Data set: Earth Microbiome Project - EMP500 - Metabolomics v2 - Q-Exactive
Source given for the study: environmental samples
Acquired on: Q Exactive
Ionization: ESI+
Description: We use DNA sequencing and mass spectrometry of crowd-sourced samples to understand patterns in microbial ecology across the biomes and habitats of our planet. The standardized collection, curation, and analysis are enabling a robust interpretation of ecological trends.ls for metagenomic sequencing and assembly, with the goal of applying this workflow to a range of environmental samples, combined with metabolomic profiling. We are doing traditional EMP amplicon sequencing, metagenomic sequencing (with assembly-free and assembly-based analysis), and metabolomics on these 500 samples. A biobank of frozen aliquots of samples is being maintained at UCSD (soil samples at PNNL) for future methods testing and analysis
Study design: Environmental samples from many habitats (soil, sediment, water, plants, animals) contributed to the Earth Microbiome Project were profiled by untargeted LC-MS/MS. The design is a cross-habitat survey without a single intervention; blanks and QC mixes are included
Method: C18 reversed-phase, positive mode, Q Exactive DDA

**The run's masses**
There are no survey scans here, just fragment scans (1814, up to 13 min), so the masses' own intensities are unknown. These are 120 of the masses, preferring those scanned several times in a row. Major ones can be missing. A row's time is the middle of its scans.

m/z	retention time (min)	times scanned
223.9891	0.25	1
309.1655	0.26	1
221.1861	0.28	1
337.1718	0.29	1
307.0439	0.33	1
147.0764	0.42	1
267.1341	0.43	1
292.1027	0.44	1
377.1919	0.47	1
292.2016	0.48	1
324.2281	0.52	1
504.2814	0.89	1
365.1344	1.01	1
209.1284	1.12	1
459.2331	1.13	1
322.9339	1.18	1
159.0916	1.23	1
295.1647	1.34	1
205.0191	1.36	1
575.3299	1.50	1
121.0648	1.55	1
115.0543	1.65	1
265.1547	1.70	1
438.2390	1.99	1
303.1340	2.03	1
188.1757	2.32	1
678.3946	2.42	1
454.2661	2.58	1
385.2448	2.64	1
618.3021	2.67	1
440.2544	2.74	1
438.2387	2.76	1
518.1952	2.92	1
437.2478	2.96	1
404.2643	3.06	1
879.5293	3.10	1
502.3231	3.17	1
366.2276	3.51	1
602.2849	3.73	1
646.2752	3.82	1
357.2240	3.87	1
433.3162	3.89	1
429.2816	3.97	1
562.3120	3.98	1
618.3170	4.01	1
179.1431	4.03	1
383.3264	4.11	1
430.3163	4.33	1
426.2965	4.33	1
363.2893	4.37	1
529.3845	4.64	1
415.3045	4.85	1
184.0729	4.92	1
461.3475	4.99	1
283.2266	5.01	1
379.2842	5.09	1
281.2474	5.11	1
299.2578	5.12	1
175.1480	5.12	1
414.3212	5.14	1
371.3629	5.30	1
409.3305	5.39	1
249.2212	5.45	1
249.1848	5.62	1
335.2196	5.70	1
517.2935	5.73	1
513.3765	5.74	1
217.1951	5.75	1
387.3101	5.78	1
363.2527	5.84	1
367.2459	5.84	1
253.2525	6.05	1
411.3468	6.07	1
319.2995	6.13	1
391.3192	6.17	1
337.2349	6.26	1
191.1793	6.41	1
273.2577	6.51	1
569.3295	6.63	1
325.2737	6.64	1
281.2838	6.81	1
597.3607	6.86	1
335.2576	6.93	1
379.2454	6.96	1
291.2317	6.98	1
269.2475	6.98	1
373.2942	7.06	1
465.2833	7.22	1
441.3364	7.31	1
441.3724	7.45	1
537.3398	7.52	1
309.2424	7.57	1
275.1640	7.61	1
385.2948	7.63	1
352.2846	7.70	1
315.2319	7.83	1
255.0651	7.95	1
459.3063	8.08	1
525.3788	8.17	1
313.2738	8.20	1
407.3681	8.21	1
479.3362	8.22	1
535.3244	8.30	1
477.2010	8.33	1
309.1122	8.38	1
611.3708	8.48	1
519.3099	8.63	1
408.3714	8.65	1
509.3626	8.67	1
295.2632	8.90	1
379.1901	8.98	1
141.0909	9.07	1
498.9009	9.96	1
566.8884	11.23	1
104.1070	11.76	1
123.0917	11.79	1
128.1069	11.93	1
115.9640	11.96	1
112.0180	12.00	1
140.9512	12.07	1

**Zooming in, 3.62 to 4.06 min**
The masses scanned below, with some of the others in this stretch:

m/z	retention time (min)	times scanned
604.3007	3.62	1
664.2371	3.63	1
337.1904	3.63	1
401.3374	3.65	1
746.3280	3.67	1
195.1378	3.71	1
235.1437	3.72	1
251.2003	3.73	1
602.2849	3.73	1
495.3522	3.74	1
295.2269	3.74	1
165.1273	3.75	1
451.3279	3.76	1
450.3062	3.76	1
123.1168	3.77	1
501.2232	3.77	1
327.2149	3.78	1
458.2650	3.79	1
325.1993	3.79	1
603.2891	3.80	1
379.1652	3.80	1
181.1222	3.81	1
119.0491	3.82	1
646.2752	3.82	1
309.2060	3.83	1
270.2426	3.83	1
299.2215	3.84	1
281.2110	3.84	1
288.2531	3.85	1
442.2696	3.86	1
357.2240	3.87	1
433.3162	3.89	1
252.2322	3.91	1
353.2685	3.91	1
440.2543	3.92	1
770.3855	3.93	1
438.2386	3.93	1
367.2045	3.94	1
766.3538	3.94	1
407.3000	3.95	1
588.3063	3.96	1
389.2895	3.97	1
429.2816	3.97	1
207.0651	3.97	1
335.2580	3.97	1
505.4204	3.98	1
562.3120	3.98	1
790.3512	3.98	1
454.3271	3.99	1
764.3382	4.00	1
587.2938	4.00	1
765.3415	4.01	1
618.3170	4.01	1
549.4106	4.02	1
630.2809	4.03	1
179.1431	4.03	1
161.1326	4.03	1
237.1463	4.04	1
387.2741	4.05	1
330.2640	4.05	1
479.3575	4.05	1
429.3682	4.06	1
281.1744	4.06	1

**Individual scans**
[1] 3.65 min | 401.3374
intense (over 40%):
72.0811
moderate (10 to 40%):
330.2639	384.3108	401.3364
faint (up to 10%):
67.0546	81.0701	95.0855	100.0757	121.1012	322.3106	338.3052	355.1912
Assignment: Ion formula probably C22H45N2O4+. This scan alone may not settle the call.
Assigned peaks: 401.3364 C22H45N2O4+ precursor; 384.3108 C22H42NO4+ (loss of NH3); 338.3052 C21H40NO2+ (loss of CH5NO2); 330.2639 C18H36NO4+ (loss of C4H9N); 322.3106 C21H40NO+ (loss of CH5NO3); 100.0757 C5H10NO+; 95.0855 C7H11+; 81.0701 C6H9+; 72.0811 C4H10N+

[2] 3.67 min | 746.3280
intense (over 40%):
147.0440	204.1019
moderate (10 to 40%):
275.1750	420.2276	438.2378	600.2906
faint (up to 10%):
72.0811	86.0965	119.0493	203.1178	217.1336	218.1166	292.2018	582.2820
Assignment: Tentative formulas, best first: C40H48N3O11+, score 0.16. By mass alone: 86.0965 C5H12N+, 72.0811 C4H10N+.

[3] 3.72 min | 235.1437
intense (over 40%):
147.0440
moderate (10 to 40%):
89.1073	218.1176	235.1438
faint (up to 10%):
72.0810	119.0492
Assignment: Composition C13H19N2O2+; not identified further.
Assigned peaks: 235.1438 C13H19N2O2+ precursor; 218.1176 C13H16NO2+ (loss of NH3); 147.0440 C9H7O2+ (loss of C4H12N2); 89.1073 C4H13N2+; 72.0810 C4H10N+

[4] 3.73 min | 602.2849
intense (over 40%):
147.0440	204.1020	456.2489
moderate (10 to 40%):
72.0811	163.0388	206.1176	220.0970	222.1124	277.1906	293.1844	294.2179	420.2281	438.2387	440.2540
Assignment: By mass alone: 72.0811 C4H10N+.

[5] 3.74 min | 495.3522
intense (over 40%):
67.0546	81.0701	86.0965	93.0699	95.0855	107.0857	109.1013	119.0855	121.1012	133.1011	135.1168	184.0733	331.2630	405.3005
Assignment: By mass alone: 133.1011 C10H13+, 119.0855 C9H11+, 109.1013 C8H13+, 107.0857 C8H11+, 95.0855 C7H11+, 93.0699 C7H9+, 86.0965 C5H12N+, 81.0701 C6H9+, 67.0546 C5H7+.

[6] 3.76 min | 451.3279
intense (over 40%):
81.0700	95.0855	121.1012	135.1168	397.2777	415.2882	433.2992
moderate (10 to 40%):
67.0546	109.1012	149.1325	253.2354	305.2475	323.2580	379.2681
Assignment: By mass alone: 149.1325 C11H17+, 109.1012 C8H13+, 95.0855 C7H11+, 81.0700 C6H9+, 67.0546 C5H7+.

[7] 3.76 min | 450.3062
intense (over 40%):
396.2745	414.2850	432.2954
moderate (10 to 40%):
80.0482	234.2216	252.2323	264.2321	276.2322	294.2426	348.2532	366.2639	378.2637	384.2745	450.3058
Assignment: Ion formula probably C22H44NO8+.
Assigned peaks: 450.3058 C22H44NO8+ precursor; 432.2954 C22H42NO7+ (loss of H2O); 414.2850 C22H40NO6+ (loss of 2 H2O); 396.2745 C22H38NO5+ (loss of 3 H2O); 384.2745 C21H38NO5+; 378.2637 C22H36NO4+; 366.2639 C21H36NO4+; 348.2532 C21H34NO3+; 252.2323 C16H30NO+; 234.2216 C16H28N+

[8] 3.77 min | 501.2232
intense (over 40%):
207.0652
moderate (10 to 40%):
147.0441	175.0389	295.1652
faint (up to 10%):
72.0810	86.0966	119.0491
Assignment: Likely formula C26H32N2O8 ([M+H]+, ion C26H33N2O8+).
Assigned peaks: 295.1652 C15H23N2O4+; 207.0652 C11H11O4+; 175.0389 C10H7O3+; 147.0441 C9H7O2+; 119.0491 C8H7O+; 86.0966 C5H12N+; 72.0810 C4H10N+
Ranked candidates for C26H32N2O8 [M+H]+: COc1cc(C=CC(=O)NCCCCNC(=O)C=Cc2cc(OC)c(O)c(OC)c2)cc(OC)c1O: 0.46; COc1cc(C=CC(=O)N(CCCCN)C(=O)C=Cc2cc(OC)c(O)c(OC)c2)cc(OC)c1O: 0.07; other: 0.47

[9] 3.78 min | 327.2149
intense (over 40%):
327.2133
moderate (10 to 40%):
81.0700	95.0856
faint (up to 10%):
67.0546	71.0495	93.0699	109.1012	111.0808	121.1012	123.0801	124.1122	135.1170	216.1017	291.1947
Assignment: Mass differences fit 2 H2O to 291.1947. By mass alone: 124.1122 C8H14N+, 123.0801 C8H11O+, 111.0808 C7H11O+, 109.1012 C8H13+, 95.0856 C7H11+, 93.0699 C7H9+, 81.0700 C6H9+, 71.0495 C4H7O+, 67.0546 C5H7+.

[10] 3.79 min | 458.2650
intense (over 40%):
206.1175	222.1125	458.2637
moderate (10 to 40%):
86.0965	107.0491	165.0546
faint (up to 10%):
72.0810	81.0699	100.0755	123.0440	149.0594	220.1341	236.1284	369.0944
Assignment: Likely formula C25H35N3O5 ([M+H]+, ion C25H36N3O5+). Likely class: Phenols.
Assigned peaks: 458.2637 C25H36N3O5+ precursor; 236.1284 C13H18NO3+; 222.1125 C12H16NO3+; 220.1341 C13H18NO2+; 206.1175 C12H16NO2+; 165.0546 C9H9O3+; 149.0594 C9H9O2+; 123.0440 C7H7O2+; 107.0491 C7H7O+; 100.0755 C5H10NO+; 86.0965 C5H12N+; 81.0699 C6H9+; 72.0810 C4H10N+
Ranked candidates for C25H35N3O5 [M+H]+: O=C(CCc1ccc(O)c(O)c1)NCCCCNCCCNC(=O)CCc1ccc(O)cc1 (in silico): 0.06; O=C(CCc1ccc(O)cc1)NCCCCNCCCNC(=O)CCc1ccc(O)c(O)c1 (in silico): 0.05; other: 0.89

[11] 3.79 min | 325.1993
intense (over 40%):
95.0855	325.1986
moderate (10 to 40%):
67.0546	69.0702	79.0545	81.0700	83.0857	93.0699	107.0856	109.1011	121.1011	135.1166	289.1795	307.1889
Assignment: Mass differences fit H2O to 307.1889. By mass alone: 109.1011 C8H13+, 107.0856 C8H11+, 95.0855 C7H11+, 93.0699 C7H9+, 83.0857 C6H11+, 81.0700 C6H9+, 79.0545 C6H7+, 69.0702 C5H9+, 67.0546 C5H7+.

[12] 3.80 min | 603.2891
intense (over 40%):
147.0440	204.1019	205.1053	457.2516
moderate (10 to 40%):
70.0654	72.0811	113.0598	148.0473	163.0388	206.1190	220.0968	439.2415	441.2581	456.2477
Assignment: By mass alone: 113.0598 C6H9O2+, 72.0811 C4H10N+, 70.0654 C4H8N+.

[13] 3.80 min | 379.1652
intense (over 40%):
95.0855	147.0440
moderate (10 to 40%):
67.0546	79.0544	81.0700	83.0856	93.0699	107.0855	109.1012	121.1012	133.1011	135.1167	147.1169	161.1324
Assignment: Ion formula probably C22H23N2O4+. This ion alone may not settle the call.
Assigned peaks: 161.1324 C12H17+; 147.1169 C11H15+; 147.0440 C9H7O2+; 133.1011 C10H13+; 109.1012 C8H13+; 107.0855 C8H11+; 95.0855 C7H11+; 93.0699 C7H9+; 83.0856 C6H11+; 81.0700 C6H9+; 79.0544 C6H7+; 67.0546 C5H7+

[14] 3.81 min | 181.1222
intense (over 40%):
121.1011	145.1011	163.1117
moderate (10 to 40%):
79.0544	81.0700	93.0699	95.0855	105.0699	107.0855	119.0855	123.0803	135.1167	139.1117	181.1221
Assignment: [M+H]+ of C11H16O2, probably Dihydroactinidiolide, CC1(C)CCCC2(C)OC(=O)C=C12.
Assigned peaks: 181.1221 C11H17O2+ precursor; 163.1117 C11H15O+ (loss of H2O); 145.1011 C11H13+ (loss of 2 H2O); 139.1117 C9H15O+ (loss of C2H2O); 123.0803 C8H11O+ (loss of C3H6O); 119.0855 C9H11+ (loss of C2H6O2); 107.0855 C8H11+ (loss of C3H6O2); 105.0699 C8H9+ (loss of C3H8O2); 95.0855 C7H11+ (loss of C4H6O2); 93.0699 C7H9+ (loss of C4H8O2); 81.0700 C6H9+; 79.0544 C6H7+
Ranked candidates for C11H16O2 [M+H]+: Dihydroactinidiolide, CC1(C)CCCC2(C)OC(=O)C=C12: 0.80; other: 0.20

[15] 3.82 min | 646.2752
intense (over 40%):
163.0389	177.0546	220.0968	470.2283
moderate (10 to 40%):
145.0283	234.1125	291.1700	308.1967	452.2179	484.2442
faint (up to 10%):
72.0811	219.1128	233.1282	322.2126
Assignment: Likely formula C35H39N3O9 ([M+H]+, ion C35H40N3O9+). Likely class: Cinnamic acids and derivatives.
Assigned peaks: 484.2442 C26H34N3O6+; 470.2283 C25H32N3O6+; 452.2179 C25H30N3O5+; 322.2126 C17H28N3O3+; 308.1967 C16H26N3O3+; 291.1700 C16H23N2O3+; 234.1125 C13H16NO3+; 233.1282 C13H17N2O2+; 220.0968 C12H14NO3+; 219.1128 C12H15N2O2+; 177.0546 C10H9O3+; 163.0389 C9H7O3+; 145.0283 C9H5O2+; 72.0811 C4H10N+
Ranked candidates for C35H39N3O9 [M+H]+: COc1cc(C=CC(=O)NCCCN(CCCCNC(=O)C=Cc2ccc(O)c(O)c2)C(=O)C=Cc2ccc(O)c(O)c2)ccc1O: 0.27; COc1cc(C=CC(=O)NCCCCN(CCCNC(=O)C=Cc2ccc(O)c(O)c2)C(=O)C=Cc2ccc(O)c(O)c2)ccc1O (in silico): 0.09; other: 0.64

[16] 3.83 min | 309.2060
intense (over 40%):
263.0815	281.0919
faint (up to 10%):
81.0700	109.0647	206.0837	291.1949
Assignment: Composition C18H29O4+; not identified further. This scan alone may not settle the call. Much of the strong signal is not assigned to this ion.

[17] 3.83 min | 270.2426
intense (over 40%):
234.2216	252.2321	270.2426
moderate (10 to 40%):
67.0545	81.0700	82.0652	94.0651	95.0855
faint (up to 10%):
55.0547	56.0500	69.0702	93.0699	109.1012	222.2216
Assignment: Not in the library, but it fragments like SPB 17:1;O2 offset by -16.0313 = -CH4. That gives C16H31NO2 ([M+H]+). The link is tentative.
Assigned peaks: 270.2426 C16H32NO2+ precursor; 252.2321 C16H30NO+ (loss of H2O); 234.2216 C16H28N+ (loss of 2 H2O); 222.2216 C15H28N+ (loss of CH4O2); 109.1012 C8H13+; 95.0855 C7H11+; 94.0651 C6H8N+; 93.0699 C7H9+; 82.0652 C5H8N+; 81.0700 C6H9+; 69.0702 C5H9+; 67.0545 C5H7+; 56.0500 C3H6N+; 55.0547 C4H7+

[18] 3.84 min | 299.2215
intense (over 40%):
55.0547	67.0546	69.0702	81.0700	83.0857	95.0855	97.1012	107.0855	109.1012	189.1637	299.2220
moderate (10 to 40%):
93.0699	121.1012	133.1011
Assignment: Composition C17H31O4+; not identified further.
Assigned peaks: 299.2220 C17H31O4+ precursor; 189.1637 C14H21+; 133.1011 C10H13+; 109.1012 C8H13+; 107.0855 C8H11+; 97.1012 C7H13+; 95.0855 C7H11+; 93.0699 C7H9+; 83.0857 C6H11+; 81.0700 C6H9+; 69.0702 C5H9+; 67.0546 C5H7+; 55.0547 C4H7+

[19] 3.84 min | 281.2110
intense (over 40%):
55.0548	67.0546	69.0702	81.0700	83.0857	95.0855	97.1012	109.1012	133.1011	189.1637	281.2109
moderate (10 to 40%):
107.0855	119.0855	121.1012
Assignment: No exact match. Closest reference: MG 16:1 ([M+H-H2O]+ 311.2581), shifted by -30.0470 (-C2H6). Ion formula C17H29O3+. The link is tentative.
Assigned peaks: 281.2109 C17H29O3+ precursor; 189.1637 C14H21+ (loss of C3H8O3); 133.1011 C10H13+; 119.0855 C9H11+; 109.1012 C8H13+; 107.0855 C8H11+; 97.1012 C7H13+; 95.0855 C7H11+; 83.0857 C6H11+; 81.0700 C6H9+; 69.0702 C5H9+; 67.0546 C5H7+; 55.0548 C4H7+

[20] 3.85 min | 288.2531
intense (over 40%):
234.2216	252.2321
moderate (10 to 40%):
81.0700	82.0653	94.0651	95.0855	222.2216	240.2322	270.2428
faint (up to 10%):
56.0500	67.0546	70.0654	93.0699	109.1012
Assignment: Likely formula C16H33NO3 ([M+H]+, ion C16H34NO3+).
Assigned peaks: 270.2428 C16H32NO2+ (loss of H2O); 252.2321 C16H30NO+ (loss of 2 H2O); 240.2322 C15H30NO+ (loss of CH4O2); 234.2216 C16H28N+ (loss of 3 H2O); 222.2216 C15H28N+; 109.1012 C8H13+; 95.0855 C7H11+; 94.0651 C6H8N+; 93.0699 C7H9+; 82.0653 C5H8N+; 81.0700 C6H9+; 70.0654 C4H8N+; 67.0546 C5H7+; 56.0500 C3H6N+

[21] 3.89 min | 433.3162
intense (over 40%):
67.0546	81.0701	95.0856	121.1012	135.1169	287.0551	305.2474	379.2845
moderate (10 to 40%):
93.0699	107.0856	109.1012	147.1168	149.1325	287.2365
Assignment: Likely formula C23H44O7 ([M+H]+, ion C23H45O7+).
Assigned peaks: 379.2845 C23H39O4+ (loss of 3 H2O); 305.2474 C20H33O2+; 287.2365 C20H31O+; 149.1325 C11H17+; 147.1168 C11H15+; 109.1012 C8H13+; 107.0856 C8H11+; 95.0856 C7H11+; 93.0699 C7H9+; 81.0701 C6H9+; 67.0546 C5H7+

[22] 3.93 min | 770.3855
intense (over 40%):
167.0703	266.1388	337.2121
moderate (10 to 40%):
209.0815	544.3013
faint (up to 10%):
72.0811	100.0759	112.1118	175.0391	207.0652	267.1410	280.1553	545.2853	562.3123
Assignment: By mass alone: 167.0703 C9H11O3+, 100.0759 C5H10NO+, 72.0811 C4H10N+.

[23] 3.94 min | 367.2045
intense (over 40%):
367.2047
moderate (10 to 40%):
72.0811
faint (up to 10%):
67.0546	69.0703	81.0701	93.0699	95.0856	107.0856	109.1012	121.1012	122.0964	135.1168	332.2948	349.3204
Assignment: Tentative formulas, best first: C19H31N2O3S+, score 0.30. By mass alone: 122.0964 C8H12N+, 109.1012 C8H13+, 107.0856 C8H11+, 95.0856 C7H11+, 93.0699 C7H9+, 81.0701 C6H9+, 72.0811 C4H10N+, 69.0703 C5H9+, 67.0546 C5H7+.

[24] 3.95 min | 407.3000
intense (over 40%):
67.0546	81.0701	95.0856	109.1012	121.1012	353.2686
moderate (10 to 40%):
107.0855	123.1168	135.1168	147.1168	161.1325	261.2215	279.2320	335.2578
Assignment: Mass differences fit 3 H2O to 353.2686. By mass alone: 161.1325 C12H17+, 147.1168 C11H15+, 123.1168 C9H15+, 109.1012 C8H13+, 107.0855 C8H11+, 95.0856 C7H11+, 81.0701 C6H9+, 67.0546 C5H7+.

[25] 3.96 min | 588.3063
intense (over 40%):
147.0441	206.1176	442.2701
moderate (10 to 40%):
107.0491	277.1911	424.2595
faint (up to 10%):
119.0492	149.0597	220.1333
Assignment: Tentative formulas, best first: C34H42N3O6+, score 0.40. By mass alone: 107.0491 C7H7O+.

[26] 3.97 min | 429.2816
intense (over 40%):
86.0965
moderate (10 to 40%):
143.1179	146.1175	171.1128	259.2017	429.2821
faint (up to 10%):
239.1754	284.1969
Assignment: Tentative formulas, best first: C19H37N6O5+, score 0.44. By mass alone: 171.1128 C8H15N2O2+, 146.1175 C7H16NO2+, 143.1179 C7H15N2O+, 86.0965 C5H12N+.

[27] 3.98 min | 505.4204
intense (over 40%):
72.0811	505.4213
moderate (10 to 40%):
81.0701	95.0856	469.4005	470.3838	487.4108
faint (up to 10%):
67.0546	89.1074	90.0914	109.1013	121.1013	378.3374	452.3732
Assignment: Likely formula C27H56N2O6 ([M+H]+, ion C27H57N2O6+).
Assigned peaks: 505.4213 C27H57N2O6+ precursor; 487.4108 C27H55N2O5+ (loss of H2O); 470.3838 C27H52NO5+ (loss of H2O + NH3); 469.4005 C27H53N2O4+ (loss of 2 H2O); 452.3732 C27H50NO4+ (loss of 2 H2O + NH3); 378.3374 C24H44NO2+; 109.1013 C8H13+; 95.0856 C7H11+; 90.0914 C4H12NO+; 89.1074 C4H13N2+; 81.0701 C6H9+; 72.0811 C4H10N+; 67.0546 C5H7+

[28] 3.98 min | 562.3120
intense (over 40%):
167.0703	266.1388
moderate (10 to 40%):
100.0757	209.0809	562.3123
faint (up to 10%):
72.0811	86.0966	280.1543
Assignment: Ion formula probably C25H50NNaO9P+. This ion alone may not settle the call.
Assigned peaks: 562.3123 C25H50NNaO9P+ precursor; 280.1543 C15H22NO4+; 266.1388 C14H20NO4+; 209.0809 C11H13O4+; 167.0703 C9H11O3+; 100.0757 C5H10NO+; 72.0811 C4H10N+

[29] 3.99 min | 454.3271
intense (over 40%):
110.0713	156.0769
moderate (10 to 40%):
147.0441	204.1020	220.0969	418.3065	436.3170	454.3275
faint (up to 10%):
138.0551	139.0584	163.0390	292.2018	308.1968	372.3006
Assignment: Level 3: related to the [M+H]+ ion of His-HDCA, CC(CCC(=O)NC(Cc1c[nH]cn1)C(=O)O)C1CCC2C3CC(O)C4CC(O)CCC4(C)C3CCC12C, with -C6H4 (-76.0313 Da). Formula C24H43N3O5, [M+H]+. The formula is firmer than the structure.
Assigned peaks: 454.3275 C24H44N3O5+ precursor; 436.3170 C24H42N3O4+ (loss of H2O); 418.3065 C24H40N3O3+ (loss of 2 H2O); 372.3006 C23H38N3O+; 156.0769 C6H10N3O2+; 110.0713 C5H8N3+

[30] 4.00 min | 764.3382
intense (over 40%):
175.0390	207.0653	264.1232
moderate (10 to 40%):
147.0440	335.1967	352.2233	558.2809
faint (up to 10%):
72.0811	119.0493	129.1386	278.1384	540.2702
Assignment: Likely formula C40H49N3O12 ([M+H]+, ion C40H50N3O12+).
Assigned peaks: 558.2809 C29H40N3O8+; 540.2702 C29H38N3O7+; 352.2233 C18H30N3O4+; 335.1967 C18H27N2O4+; 264.1232 C14H18NO4+; 207.0653 C11H11O4+; 175.0390 C10H7O3+; 147.0440 C9H7O2+; 129.1386 C7H17N2+; 119.0493 C8H7O+; 72.0811 C4H10N+
Ranked candidates for C40H49N3O12 [M+H]+: COc1cc(C=CC(=O)NCCCCN(CCCNC(=O)C=Cc2cc(OC)c(O)c(OC)c2)C(=O)C=Cc2cc(OC)c(O)c(OC)c2)cc(OC)c1O (in silico): 0.19; other: 0.81

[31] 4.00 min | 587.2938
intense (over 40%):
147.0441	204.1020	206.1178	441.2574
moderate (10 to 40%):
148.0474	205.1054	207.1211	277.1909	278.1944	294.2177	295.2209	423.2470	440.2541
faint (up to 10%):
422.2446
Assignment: Ion formula probably C29H44N2NaO9+.
Assigned peaks: 441.2574 C20H38N2NaO7+; 440.2541 C25H37NaO5+•; 423.2470 C20H36N2NaO6+; 277.1909 C16H25N2O2+; 206.1178 C12H16NO2+; 204.1020 C12H14NO2+; 147.0441 C9H7O2+

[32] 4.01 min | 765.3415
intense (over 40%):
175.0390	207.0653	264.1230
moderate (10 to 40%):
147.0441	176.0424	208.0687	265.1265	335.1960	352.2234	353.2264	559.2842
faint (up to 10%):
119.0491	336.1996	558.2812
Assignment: Likely formula C40H49N3O12 ([M+H]+, ion C40H50N3O12+). What was isolated is the M+1 isotope of that ion.

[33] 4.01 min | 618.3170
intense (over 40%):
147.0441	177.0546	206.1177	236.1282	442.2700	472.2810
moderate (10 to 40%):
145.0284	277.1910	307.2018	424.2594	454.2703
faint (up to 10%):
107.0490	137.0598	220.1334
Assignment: Likely formula C35H43N3O7 ([M+H]+, ion C35H44N3O7+).
Assigned peaks: 472.2810 C26H38N3O5+; 454.2703 C26H36N3O4+; 442.2700 C25H36N3O4+; 424.2594 C25H34N3O3+; 307.2018 C17H27N2O3+; 277.1910 C16H25N2O2+; 236.1282 C13H18NO3+; 220.1334 C13H18NO2+; 206.1177 C12H16NO2+; 177.0546 C10H9O3+; 147.0441 C9H7O2+; 145.0284 C9H5O2+; 137.0598 C8H9O2+; 107.0490 C7H7O+

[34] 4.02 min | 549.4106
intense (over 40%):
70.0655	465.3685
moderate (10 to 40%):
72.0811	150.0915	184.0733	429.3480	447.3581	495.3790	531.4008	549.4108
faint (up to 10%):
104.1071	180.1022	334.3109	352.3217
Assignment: Tentative formulas, best first: C28H57N2O8+, score 0.89. If right, neutral C28H56N2O8, [M+H]+. If C28H57N2O8+: peaks explained: 531.4008 C28H55N2O7+, 495.3790 C28H51N2O5+, 465.3685 C27H49N2O4+, 447.3581 C27H47N2O3+, 429.3480 C27H45N2O2+, 352.3217 C22H42NO2+, 180.1022 C10H14NO2+, 150.0915 C9H12NO+, 104.1071 C5H14NO+, 72.0811 C4H10N+, 70.0655 C4H8N+. Mass differences fit H2O to 531.4008, 3 H2O to 495.3790.

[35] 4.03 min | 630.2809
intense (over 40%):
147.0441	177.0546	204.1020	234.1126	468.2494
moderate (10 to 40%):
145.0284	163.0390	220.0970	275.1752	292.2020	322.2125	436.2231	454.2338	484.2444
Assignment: Tentatively COc1cc(C=CC(=O)NCCCCN(CCCNC(=O)C=Cc2ccc(O)cc2)C(=O)C=Cc2ccc(O)c(O)c2)ccc1O or a related isomer (C35H39N3O8, [M+H]+).
Assigned peaks: 484.2444 C26H34N3O6+; 468.2494 C26H34N3O5+; 454.2338 C25H32N3O5+; 436.2231 C25H30N3O4+; 322.2125 C17H28N3O3+; 292.2020 C16H26N3O2+; 275.1752 C16H23N2O2+; 234.1126 C13H16NO3+; 220.0970 C12H14NO3+; 204.1020 C12H14NO2+; 177.0546 C10H9O3+; 163.0390 C9H7O3+; 147.0441 C9H7O2+; 145.0284 C9H5O2+
Ranked candidates for C35H39N3O8 [M+H]+: COc1cc(C=CC(=O)NCCCCN(CCCNC(=O)C=Cc2ccc(O)cc2)C(=O)C=Cc2ccc(O)c(O)c2)ccc1O: 0.35; COc1cc(C=CC(=O)NCCCN(CCCCNC(=O)C=Cc2ccc(O)cc2)C(=O)C=Cc2ccc(O)c(O)c2)ccc1O: 0.18; COc1cc(C=CC(=O)N(CCCCN(CCCN)C(=O)C=Cc2ccc(O)cc2)C(=O)C=Cc2ccc(O)c(O)c2)ccc1O: 0.03; other: 0.44

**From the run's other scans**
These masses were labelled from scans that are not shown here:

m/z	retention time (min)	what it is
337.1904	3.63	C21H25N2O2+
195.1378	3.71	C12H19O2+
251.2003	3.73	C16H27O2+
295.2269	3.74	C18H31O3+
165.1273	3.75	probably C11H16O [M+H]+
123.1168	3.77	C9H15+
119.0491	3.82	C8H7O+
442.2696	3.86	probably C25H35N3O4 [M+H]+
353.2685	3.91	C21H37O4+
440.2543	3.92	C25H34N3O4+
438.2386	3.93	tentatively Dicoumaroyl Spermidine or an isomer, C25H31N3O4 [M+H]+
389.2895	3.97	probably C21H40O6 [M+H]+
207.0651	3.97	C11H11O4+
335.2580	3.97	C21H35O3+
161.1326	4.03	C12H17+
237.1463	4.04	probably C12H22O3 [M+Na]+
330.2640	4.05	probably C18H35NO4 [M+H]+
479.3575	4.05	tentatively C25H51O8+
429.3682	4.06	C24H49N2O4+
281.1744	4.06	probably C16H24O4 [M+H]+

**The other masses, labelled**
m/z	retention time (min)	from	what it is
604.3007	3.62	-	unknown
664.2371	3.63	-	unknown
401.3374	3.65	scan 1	tentatively C22H45N2O4+
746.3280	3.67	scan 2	unknown
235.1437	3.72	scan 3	C13H19N2O2+
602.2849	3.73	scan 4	unknown
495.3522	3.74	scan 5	unknown
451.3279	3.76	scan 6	unknown
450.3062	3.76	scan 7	tentatively C22H44NO8+
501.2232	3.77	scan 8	probably C26H32N2O8 [M+H]+
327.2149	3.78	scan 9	unknown
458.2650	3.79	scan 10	probably C25H35N3O5 [M+H]+
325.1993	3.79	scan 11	unknown
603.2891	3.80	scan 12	unknown
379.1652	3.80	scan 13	tentatively C22H23N2O4+
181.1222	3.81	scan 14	likely Dihydroactinidiolide, C11H16O2 [M+H]+
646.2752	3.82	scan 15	probably C35H39N3O9 [M+H]+
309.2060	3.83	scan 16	probably C18H29O4+ (the spectrum may be mixed)
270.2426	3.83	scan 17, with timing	probably [M+H-H2O]+ of the molecule that gives 288.2531 (C16H33NO3)
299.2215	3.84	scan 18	C17H31O4+
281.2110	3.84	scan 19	C17H29O3+
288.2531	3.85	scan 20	probably C16H33NO3 [M+H]+
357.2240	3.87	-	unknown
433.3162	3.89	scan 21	probably C23H44O7 [M+H]+
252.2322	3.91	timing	probably [M+H-2H2O]+ of the molecule that gives 288.2531 (C16H33NO3)
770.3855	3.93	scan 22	unknown
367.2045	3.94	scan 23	unknown
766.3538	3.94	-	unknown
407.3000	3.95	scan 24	unknown
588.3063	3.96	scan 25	unknown
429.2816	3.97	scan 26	unknown
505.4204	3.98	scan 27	probably C27H56N2O6 [M+H]+
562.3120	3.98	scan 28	tentatively C25H50NNaO9P+
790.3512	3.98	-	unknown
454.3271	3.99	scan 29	probably C24H43N3O5 [M+H]+
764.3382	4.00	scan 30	probably C40H49N3O12 [M+H]+
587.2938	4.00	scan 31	tentatively C29H44N2NaO9+
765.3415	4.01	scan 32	perhaps an isotope peak of C40H50N3O12+
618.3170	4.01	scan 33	probably C35H43N3O7 [M+H]+
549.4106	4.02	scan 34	unknown
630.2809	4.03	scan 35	tentatively COc1cc(C=CC(=O)NCCCCN(CCCNC(=O)C=Cc2ccc(O)cc2)C(=O)C=Cc2ccc(O)c(O)c2)ccc1O or an isomer, C35H39N3O8 [M+H]+
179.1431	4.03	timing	probably [M+H-2H2O]+ of the molecule that gives 237.1463 (C12H22O3)
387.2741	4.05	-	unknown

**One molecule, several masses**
- At 3.85 min, 3 masses probably come from one molecule, C16H33NO3: 288.2531 [M+H]+, 270.2426 [M+H-H2O]+ and 252.2322 [M+H-2H2O]+.
- At 4.04 min, 2 masses probably come from one molecule, C12H22O3: 237.1463 [M+Na]+ and 179.1431 [M+H-2H2O]+.